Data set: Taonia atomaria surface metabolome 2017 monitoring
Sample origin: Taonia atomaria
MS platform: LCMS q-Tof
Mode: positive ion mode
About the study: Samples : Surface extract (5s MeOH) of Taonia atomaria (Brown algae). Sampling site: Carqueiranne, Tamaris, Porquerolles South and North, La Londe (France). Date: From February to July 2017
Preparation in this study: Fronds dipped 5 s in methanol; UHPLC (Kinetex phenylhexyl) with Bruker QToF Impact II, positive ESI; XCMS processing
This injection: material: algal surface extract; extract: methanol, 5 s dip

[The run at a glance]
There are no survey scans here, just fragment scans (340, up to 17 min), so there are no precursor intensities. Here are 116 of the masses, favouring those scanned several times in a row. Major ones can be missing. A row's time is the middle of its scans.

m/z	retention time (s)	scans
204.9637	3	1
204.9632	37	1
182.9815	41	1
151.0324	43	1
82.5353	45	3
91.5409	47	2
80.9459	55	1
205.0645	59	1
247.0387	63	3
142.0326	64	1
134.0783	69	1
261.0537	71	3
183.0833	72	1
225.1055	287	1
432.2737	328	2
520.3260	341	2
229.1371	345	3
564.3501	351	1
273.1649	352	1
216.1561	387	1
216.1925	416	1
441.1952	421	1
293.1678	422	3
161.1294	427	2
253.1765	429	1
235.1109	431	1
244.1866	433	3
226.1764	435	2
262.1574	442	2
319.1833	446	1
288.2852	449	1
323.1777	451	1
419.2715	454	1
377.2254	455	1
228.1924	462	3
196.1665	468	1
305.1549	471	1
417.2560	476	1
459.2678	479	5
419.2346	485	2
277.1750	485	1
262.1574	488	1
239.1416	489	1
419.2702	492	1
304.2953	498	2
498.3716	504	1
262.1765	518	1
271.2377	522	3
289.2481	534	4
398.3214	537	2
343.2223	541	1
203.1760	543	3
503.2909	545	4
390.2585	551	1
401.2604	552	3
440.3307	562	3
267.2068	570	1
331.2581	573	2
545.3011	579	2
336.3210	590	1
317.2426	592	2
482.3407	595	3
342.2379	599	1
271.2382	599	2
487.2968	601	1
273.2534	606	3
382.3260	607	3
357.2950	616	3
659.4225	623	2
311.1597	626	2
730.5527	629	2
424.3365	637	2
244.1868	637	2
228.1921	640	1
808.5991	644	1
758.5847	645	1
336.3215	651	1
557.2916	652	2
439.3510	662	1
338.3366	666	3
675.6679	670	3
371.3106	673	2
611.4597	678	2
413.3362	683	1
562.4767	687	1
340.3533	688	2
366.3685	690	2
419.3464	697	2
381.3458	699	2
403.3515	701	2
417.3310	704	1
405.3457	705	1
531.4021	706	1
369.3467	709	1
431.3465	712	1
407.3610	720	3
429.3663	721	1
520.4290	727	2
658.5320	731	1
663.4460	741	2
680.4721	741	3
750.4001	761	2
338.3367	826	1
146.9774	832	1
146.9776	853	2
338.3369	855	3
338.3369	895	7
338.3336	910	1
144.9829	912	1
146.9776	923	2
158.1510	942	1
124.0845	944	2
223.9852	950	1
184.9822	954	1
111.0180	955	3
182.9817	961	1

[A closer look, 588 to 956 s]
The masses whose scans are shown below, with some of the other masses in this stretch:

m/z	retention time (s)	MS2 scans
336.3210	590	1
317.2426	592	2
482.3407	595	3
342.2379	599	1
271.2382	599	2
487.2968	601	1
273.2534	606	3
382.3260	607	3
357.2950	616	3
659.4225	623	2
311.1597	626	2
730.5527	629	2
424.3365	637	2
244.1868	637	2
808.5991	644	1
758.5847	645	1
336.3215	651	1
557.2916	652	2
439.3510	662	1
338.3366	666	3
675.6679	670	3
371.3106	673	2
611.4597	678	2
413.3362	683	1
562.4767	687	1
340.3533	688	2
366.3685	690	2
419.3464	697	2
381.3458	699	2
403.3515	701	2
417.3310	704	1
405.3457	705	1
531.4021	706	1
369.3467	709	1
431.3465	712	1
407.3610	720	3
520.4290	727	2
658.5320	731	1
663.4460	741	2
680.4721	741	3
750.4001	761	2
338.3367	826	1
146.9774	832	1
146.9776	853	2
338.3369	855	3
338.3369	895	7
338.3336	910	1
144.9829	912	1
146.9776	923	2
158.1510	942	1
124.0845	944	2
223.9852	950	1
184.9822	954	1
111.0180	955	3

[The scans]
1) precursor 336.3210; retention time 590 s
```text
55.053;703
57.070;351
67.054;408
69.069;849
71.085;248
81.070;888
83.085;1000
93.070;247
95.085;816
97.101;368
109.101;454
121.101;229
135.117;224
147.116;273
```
Tentatively the lipid FA 22:2 amide (C22H41NO, [M+H]+).
Peak assignments: m/z 147.116 C11H15+; m/z 135.117 C10H15+; m/z 121.101 C9H13+; m/z 109.101 C8H13+; m/z 97.101 C7H13+; m/z 95.085 C7H11+; m/z 93.070 C7H9+; m/z 83.085 C6H11+; m/z 81.070 C6H9+; m/z 71.085 C5H11+; m/z 69.069 C5H9+; m/z 67.054 C5H7+; m/z 57.070 C4H9+; m/z 55.053 C4H7+

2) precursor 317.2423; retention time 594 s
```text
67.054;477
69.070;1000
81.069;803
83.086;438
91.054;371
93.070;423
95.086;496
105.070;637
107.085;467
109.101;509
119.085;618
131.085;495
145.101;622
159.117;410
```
Tentative formulas, best first: C16H33N2O4+ 0.20. Fragments with one fitting formula: 109.101 C8H13+, 107.085 C8H11+, 105.070 C8H9+, 95.086 C7H11+, 93.070 C7H9+, 91.054 C7H7+, 83.086 C6H11+, 81.069 C6H9+, 69.070 C5H9+, 67.054 C5H7+. Possible markers: 91.054 (benzyl or tropylium).

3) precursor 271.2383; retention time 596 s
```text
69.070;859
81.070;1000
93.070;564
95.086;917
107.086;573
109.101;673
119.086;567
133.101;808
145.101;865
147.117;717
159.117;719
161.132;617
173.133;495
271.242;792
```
Tentative composition C20H31+.
Peak assignments: m/z 271.242 C20H31+ precursor; m/z 173.133 C13H17+; m/z 161.132 C12H17+; m/z 159.117 C12H15+; m/z 147.117 C11H15+; m/z 145.101 C11H13+; m/z 133.101 C10H13+; m/z 119.086 C9H11+; m/z 109.101 C8H13+; m/z 107.086 C8H11+; m/z 95.086 C7H11+; m/z 93.070 C7H9+; m/z 81.070 C6H9+; m/z 69.070 C5H9+

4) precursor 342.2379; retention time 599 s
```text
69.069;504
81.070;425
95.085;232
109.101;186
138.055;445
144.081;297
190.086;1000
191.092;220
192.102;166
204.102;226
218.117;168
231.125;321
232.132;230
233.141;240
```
Tentative composition C22H32NO2+.
Peak assignments: m/z 233.141 C14H19NO2+•; m/z 232.132 C14H18NO2+; m/z 231.125 C14H17NO2+•; m/z 218.117 C13H16NO2+; m/z 204.102 C12H14NO2+; m/z 192.102 C11H14NO2+; m/z 190.086 C11H12NO2+; m/z 144.081 C10H10N+; m/z 138.055 C7H8NO2+; m/z 109.101 C8H13+; m/z 95.085 C7H11+; m/z 81.070 C6H9+; m/z 69.069 C5H9+

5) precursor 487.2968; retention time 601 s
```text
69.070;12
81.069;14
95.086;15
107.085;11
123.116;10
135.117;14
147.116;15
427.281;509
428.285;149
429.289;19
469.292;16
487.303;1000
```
Tentative composition C27H44NaO6+. Another ion of the same compound would help confirm this.
Peak assignments: m/z 487.303 C27H44NaO6+ precursor; m/z 427.281 C25H40NaO4+

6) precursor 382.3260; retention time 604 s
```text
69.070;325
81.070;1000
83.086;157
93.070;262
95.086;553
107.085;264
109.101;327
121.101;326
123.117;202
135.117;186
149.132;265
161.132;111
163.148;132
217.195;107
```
Likely formula C23H40O3 ([M+NH4]+, ion C23H44NO3+).
Peak assignments: m/z 163.148 C12H19+; m/z 161.132 C12H17+; m/z 149.132 C11H17+; m/z 135.117 C10H15+; m/z 123.117 C9H15+; m/z 121.101 C9H13+; m/z 109.101 C8H13+; m/z 107.085 C8H11+; m/z 95.086 C7H11+; m/z 93.070 C7H9+; m/z 83.086 C6H11+; m/z 81.070 C6H9+; m/z 69.070 C5H9+

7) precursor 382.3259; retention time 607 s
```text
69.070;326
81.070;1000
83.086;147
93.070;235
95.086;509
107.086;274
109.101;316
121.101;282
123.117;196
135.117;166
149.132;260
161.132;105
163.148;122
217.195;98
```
Likely formula C23H40O3 ([M+NH4]+, ion C23H44NO3+). Likely class: Prenol lipids.
Peak assignments: m/z 163.148 C12H19+; m/z 161.132 C12H17+; m/z 149.132 C11H17+; m/z 135.117 C10H15+; m/z 123.117 C9H15+; m/z 121.101 C9H13+; m/z 109.101 C8H13+; m/z 107.086 C8H11+; m/z 95.086 C7H11+; m/z 93.070 C7H9+; m/z 83.086 C6H11+; m/z 81.070 C6H9+; m/z 69.070 C5H9+

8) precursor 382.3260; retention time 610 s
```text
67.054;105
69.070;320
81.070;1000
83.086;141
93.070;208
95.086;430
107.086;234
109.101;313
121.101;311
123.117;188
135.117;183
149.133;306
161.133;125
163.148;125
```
Likely formula C23H40O3 ([M+NH4]+, ion C23H44NO3+). Likely class: Prenol lipids.
Peak assignments: m/z 163.148 C12H19+; m/z 161.133 C12H17+; m/z 149.133 C11H17+; m/z 135.117 C10H15+; m/z 123.117 C9H15+; m/z 121.101 C9H13+; m/z 109.101 C8H13+; m/z 107.086 C8H11+; m/z 95.086 C7H11+; m/z 93.070 C7H9+; m/z 83.086 C6H11+; m/z 81.070 C6H9+; m/z 69.070 C5H9+; m/z 67.054 C5H7+

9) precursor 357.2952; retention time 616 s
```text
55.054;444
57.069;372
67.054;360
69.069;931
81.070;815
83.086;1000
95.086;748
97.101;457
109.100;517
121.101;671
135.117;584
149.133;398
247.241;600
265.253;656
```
Tentatively the lipid MG 18:1 (C21H40O4, [M+H]+).
Peak assignments: m/z 265.253 C18H33O+; m/z 247.241 C18H31+; m/z 149.133 C11H17+; m/z 135.117 C10H15+; m/z 121.101 C9H13+; m/z 109.100 C8H13+; m/z 97.101 C7H13+; m/z 95.086 C7H11+; m/z 83.086 C6H11+; m/z 81.070 C6H9+; m/z 69.069 C5H9+; m/z 67.054 C5H7+; m/z 57.069 C4H9+; m/z 55.054 C4H7+

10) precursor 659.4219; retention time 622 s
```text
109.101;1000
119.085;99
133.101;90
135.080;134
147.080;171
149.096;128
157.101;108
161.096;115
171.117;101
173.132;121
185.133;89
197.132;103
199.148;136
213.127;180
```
[M+H]+ of C42H58O6, probably Fucoxanthin, CC(=O)OC1CC(C)(C)C(=C=CC(C)=CC=CC(C)=CC=CC=C(C)C=CC=C(C)C(=O)CC23OC2(C)CC(O)CC3(C)C)C(C)(O)C1. Likely class: Prenol lipids.
Ranked candidates for C42H58O6 [M+H]+: 86% Fucoxanthin, CC(=O)OC1CC(C)(C)C(=C=CC(C)=CC=CC(C)=CC=CC=C(C)C=CC=C(C)C(=O)CC23OC2(C)CC(O)CC3(C)C)C(C)(O)C1; 14% something else
Peak assignments: m/z 213.127 C15H17O+; m/z 199.148 C15H19+; m/z 197.132 C15H17+; m/z 185.133 C14H17+; m/z 173.132 C13H17+; m/z 171.117 C13H15+; m/z 161.096 C11H13O+; m/z 157.101 C12H13+; m/z 149.096 C10H13O+; m/z 147.080 C10H11O+; m/z 135.080 C9H11O+; m/z 133.101 C10H13+; m/z 119.085 C9H11+; m/z 109.101 C8H13+

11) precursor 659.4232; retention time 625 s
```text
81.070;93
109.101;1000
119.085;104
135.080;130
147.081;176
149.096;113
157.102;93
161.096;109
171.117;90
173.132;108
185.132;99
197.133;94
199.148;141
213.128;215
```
[M+H]+ of C42H58O6, probably Fucoxanthin, CC(=O)OC1CC(C)(C)C(=C=CC(C)=CC=CC(C)=CC=CC=C(C)C=CC=C(C)C(=O)CC23OC2(C)CC(O)CC3(C)C)C(C)(O)C1. Likely class: Prenol lipids.
Ranked candidates for C42H58O6 [M+H]+: 86% Fucoxanthin, CC(=O)OC1CC(C)(C)C(=C=CC(C)=CC=CC(C)=CC=CC=C(C)C=CC=C(C)C(=O)CC23OC2(C)CC(O)CC3(C)C)C(C)(O)C1; 14% something else
Peak assignments: m/z 213.128 C15H17O+; m/z 199.148 C15H19+; m/z 197.133 C15H17+; m/z 185.132 C14H17+; m/z 173.132 C13H17+; m/z 171.117 C13H15+; m/z 161.096 C11H13O+; m/z 157.102 C12H13+; m/z 149.096 C10H13O+; m/z 147.081 C10H11O+; m/z 135.080 C9H11O+; m/z 119.085 C9H11+; m/z 109.101 C8H13+; m/z 81.070 C6H9+

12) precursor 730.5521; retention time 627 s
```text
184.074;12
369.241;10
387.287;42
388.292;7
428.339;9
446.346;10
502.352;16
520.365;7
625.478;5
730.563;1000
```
Tentative composition C44H76NO7+.
Peak assignments: m/z 730.563 C44H76NO7+ precursor; m/z 520.365 C30H50NO6+; m/z 502.352 C30H48NO5+; m/z 446.346 C24H48NO6+; m/z 428.339 C24H46NO5+; m/z 387.287 C25H39O3+; m/z 369.241 C24H33O3+

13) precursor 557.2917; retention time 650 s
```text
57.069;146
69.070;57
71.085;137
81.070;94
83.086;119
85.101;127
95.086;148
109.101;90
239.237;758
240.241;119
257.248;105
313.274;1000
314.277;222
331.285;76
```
Tentatively the lipid SQMG 16:0 (C25H48O11S, [M+H]+).
Peak assignments: m/z 331.285 C19H39O4+; m/z 313.274 C19H37O3+; m/z 257.248 C16H33O2+; m/z 239.237 C16H31O+; m/z 109.101 C8H13+; m/z 95.086 C7H11+; m/z 85.101 C6H13+; m/z 83.086 C6H11+; m/z 81.070 C6H9+; m/z 71.085 C5H11+; m/z 69.070 C5H9+; m/z 57.069 C4H9+

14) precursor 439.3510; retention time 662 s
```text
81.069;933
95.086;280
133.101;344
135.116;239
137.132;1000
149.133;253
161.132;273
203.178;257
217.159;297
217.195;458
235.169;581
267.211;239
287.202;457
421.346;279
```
Tentative composition C30H47O2+. A better scan would help confirm this.
Peak assignments: m/z 421.346 C30H45O+; m/z 287.202 C19H27O2+; m/z 267.211 C20H27+; m/z 235.169 C15H23O2+; m/z 217.195 C16H25+; m/z 217.159 C15H21O+; m/z 203.178 C15H23+; m/z 161.132 C12H17+; m/z 149.133 C11H17+; m/z 137.132 C10H17+; m/z 135.116 C10H15+; m/z 133.101 C10H13+; m/z 95.086 C7H11+; m/z 81.069 C6H9+

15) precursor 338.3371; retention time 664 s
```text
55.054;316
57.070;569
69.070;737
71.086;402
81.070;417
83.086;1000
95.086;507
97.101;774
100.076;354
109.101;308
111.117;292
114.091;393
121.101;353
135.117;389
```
Tentatively the lipid FA 22:1 amide (C22H43NO, [M+H]+).
Peak assignments: m/z 135.117 C10H15+; m/z 121.101 C9H13+; m/z 114.091 C6H12NO+; m/z 111.117 C8H15+; m/z 109.101 C8H13+; m/z 100.076 C5H10NO+; m/z 97.101 C7H13+; m/z 95.086 C7H11+; m/z 83.086 C6H11+; m/z 81.070 C6H9+; m/z 71.086 C5H11+; m/z 69.070 C5H9+; m/z 57.070 C4H9+; m/z 55.054 C4H7+

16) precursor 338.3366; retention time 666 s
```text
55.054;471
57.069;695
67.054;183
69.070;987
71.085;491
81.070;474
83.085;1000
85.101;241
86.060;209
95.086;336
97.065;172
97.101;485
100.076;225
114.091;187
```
Tentatively the lipid FA 22:1 amide (C22H43NO, [M+H]+).
Peak assignments: m/z 114.091 C6H12NO+; m/z 100.076 C5H10NO+; m/z 97.101 C7H13+; m/z 97.065 C6H9O+; m/z 95.086 C7H11+; m/z 86.060 C4H8NO+; m/z 85.101 C6H13+; m/z 83.085 C6H11+; m/z 81.070 C6H9+; m/z 71.085 C5H11+; m/z 69.070 C5H9+; m/z 67.054 C5H7+; m/z 57.069 C4H9+; m/z 55.054 C4H7+

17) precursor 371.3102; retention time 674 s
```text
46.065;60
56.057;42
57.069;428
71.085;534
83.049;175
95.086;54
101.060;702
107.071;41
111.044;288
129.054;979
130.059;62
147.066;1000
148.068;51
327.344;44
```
[M+H]+ of C22H42O4, probably Di(2-ethylhexyl) adipate, CCCCC(CC)COC(=O)CCCCC(=O)OCC(CC)CCCC. Likely class: Fatty Acyls.
Ranked candidates for C22H42O4 [M+H]+: 87% Di(2-ethylhexyl) adipate, CCCCC(CC)COC(=O)CCCCC(=O)OCC(CC)CCCC; 13% something else
Peak assignments: m/z 147.066 C6H11O4+; m/z 129.054 C6H9O3+; m/z 111.044 C6H7O2+; m/z 107.071 C4H11O3+; m/z 101.060 C5H9O2+; m/z 95.086 C7H11+; m/z 83.049 C5H7O+; m/z 71.085 C5H11+; m/z 57.069 C4H9+ from *CCCC

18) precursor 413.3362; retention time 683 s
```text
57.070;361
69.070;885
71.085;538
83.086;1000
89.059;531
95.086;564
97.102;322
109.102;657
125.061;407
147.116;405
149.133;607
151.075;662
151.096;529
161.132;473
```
Fragments with one fitting formula: 161.132 C12H17+, 149.133 C11H17+, 147.116 C11H15+, 109.102 C8H13+, 97.102 C7H13+, 95.086 C7H11+, 89.059 C4H9O2+, 83.086 C6H11+, 71.085 C5H11+, 69.070 C5H9+, 57.070 C4H9+. Possible markers: 89.059 (polyethylene glycol unit).

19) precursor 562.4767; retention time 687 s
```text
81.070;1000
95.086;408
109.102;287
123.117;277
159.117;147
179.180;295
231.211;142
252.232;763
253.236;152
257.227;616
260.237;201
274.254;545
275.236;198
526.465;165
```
Tentatively the lipid Cer 35:4;O3 (C35H63NO4, [M+H]+).
Peak assignments: m/z 275.236 C19H31O+; m/z 274.254 C19H32N+; m/z 260.237 C18H30N+; m/z 257.227 C19H29+; m/z 252.232 C16H30NO+; m/z 231.211 C17H27+; m/z 179.180 C13H23+; m/z 159.117 C12H15+; m/z 123.117 C9H15+; m/z 109.102 C8H13+; m/z 95.086 C7H11+; m/z 81.070 C6H9+

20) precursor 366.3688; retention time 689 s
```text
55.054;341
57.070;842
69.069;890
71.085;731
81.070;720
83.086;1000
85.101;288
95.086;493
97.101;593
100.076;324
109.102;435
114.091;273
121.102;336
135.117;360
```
Tentatively the lipid FA 24:1 amide (C24H47NO, [M+H]+).
Peak assignments: m/z 135.117 C10H15+; m/z 121.102 C9H13+; m/z 114.091 C6H12NO+; m/z 109.102 C8H13+; m/z 100.076 C5H10NO+; m/z 97.101 C7H13+; m/z 95.086 C7H11+; m/z 85.101 C6H13+; m/z 83.086 C6H11+; m/z 81.070 C6H9+; m/z 71.085 C5H11+; m/z 69.069 C5H9+; m/z 57.070 C4H9+; m/z 55.054 C4H7+

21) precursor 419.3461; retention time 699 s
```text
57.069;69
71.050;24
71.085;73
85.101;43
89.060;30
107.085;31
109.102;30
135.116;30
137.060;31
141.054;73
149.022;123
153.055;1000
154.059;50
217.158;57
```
Tentative composition C27H47O3+.
Peak assignments: m/z 217.158 C15H21O+; m/z 153.055 C8H9O3+; m/z 141.054 C7H9O3+; m/z 85.101 C6H13+; m/z 71.085 C5H11+; m/z 57.069 C4H9+

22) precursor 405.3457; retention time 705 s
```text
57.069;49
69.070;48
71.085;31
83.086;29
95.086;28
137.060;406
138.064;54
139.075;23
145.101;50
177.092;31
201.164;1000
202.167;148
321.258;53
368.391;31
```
Tentative formulas, best first: C25H45N2O2+ 0.28. Fragments with one fitting formula: 145.101 C11H13+.

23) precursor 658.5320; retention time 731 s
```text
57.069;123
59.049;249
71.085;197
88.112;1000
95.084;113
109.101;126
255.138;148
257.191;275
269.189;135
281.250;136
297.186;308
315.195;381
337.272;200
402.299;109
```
Fragments with one fitting formula: 109.101 C8H13+, 88.112 C5H14N+, 71.085 C5H11+, 59.049 C3H7O+, 57.069 C4H9+.

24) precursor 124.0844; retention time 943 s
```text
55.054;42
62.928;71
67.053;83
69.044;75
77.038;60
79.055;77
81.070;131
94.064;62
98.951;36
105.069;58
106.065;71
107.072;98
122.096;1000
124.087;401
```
Fragments with one fitting formula: 67.053 C5H7+.

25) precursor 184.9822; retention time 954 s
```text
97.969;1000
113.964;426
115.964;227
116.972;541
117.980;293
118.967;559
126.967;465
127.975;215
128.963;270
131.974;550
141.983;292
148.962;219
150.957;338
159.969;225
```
Likely inorganic or metal-containing ion.

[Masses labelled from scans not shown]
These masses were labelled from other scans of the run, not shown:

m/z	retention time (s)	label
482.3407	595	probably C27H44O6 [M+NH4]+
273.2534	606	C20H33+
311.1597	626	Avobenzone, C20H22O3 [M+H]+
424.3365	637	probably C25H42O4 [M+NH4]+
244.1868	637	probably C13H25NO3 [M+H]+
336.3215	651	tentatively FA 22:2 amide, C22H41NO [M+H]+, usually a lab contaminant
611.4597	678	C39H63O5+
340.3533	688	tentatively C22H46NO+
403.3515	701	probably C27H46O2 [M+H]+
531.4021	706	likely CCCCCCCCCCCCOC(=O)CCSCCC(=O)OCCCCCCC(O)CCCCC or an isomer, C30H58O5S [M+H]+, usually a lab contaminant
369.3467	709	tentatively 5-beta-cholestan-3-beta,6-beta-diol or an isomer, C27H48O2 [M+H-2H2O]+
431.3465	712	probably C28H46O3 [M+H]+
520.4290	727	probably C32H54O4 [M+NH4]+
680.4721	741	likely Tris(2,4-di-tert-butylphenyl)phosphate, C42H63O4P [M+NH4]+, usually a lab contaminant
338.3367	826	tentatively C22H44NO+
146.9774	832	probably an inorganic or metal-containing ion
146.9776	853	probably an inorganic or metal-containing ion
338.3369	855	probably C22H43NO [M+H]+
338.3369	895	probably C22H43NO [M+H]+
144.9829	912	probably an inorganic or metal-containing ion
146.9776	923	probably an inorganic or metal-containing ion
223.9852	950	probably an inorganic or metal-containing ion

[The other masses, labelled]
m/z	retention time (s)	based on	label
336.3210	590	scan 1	tentatively FA 22:2 amide, C22H41NO [M+H]+, usually a lab contaminant
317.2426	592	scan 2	unknown
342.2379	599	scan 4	tentatively C22H32NO2+
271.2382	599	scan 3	tentatively C20H31+
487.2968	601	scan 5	tentatively C27H44NaO6+
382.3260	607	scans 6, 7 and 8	probably C23H40O3 [M+NH4]+
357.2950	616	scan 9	tentatively MG 18:1, C21H40O4 [M+H]+
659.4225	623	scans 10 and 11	likely Fucoxanthin, C42H58O6 [M+H]+
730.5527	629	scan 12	tentatively C44H76NO7+
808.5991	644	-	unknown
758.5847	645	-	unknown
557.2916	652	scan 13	tentatively SQMG 16:0, C25H48O11S [M+H]+
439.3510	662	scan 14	tentatively C30H47O2+
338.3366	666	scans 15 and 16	tentatively FA 22:1 amide, C22H43NO [M+H]+, usually a lab contaminant
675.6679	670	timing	probably [2M+H]+ of the molecule that gives 338.3366 (tentatively FA 22:1 amide), usually a lab contaminant
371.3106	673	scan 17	likely Di(2-ethylhexyl) adipate, C22H42O4 [M+H]+, usually a lab contaminant
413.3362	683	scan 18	unknown
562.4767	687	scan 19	tentatively Cer 35:4;O3, C35H63NO4 [M+H]+
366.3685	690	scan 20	tentatively FA 24:1 amide, C24H47NO [M+H]+, usually a lab contaminant
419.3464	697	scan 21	tentatively C27H47O3+
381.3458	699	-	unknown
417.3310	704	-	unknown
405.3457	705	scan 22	unknown
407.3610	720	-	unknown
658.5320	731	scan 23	unknown
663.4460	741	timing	probably [M+H]+ of the molecule that gives 680.4721 (likely Tris(2,4-di-tert-butylphenyl)phosphate), usually a lab contaminant
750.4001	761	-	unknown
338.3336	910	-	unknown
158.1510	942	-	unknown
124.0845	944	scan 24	unknown
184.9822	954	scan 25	probably an inorganic or metal-containing ion
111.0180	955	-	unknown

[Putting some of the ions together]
- At 666 s, 2 masses probably come from one molecule, tentatively FA 22:1 amide (C22H43NO), usually a lab contaminant: 338.3366 [M+H]+ and 675.6679 [2M+H]+.
- At 741 s, 2 masses probably come from one molecule, likely Tris(2,4-di-tert-butylphenyl)phosphate (C42H63O4P), usually a lab contaminant: 680.4721 [M+NH4]+ and 663.4460 [M+H]+.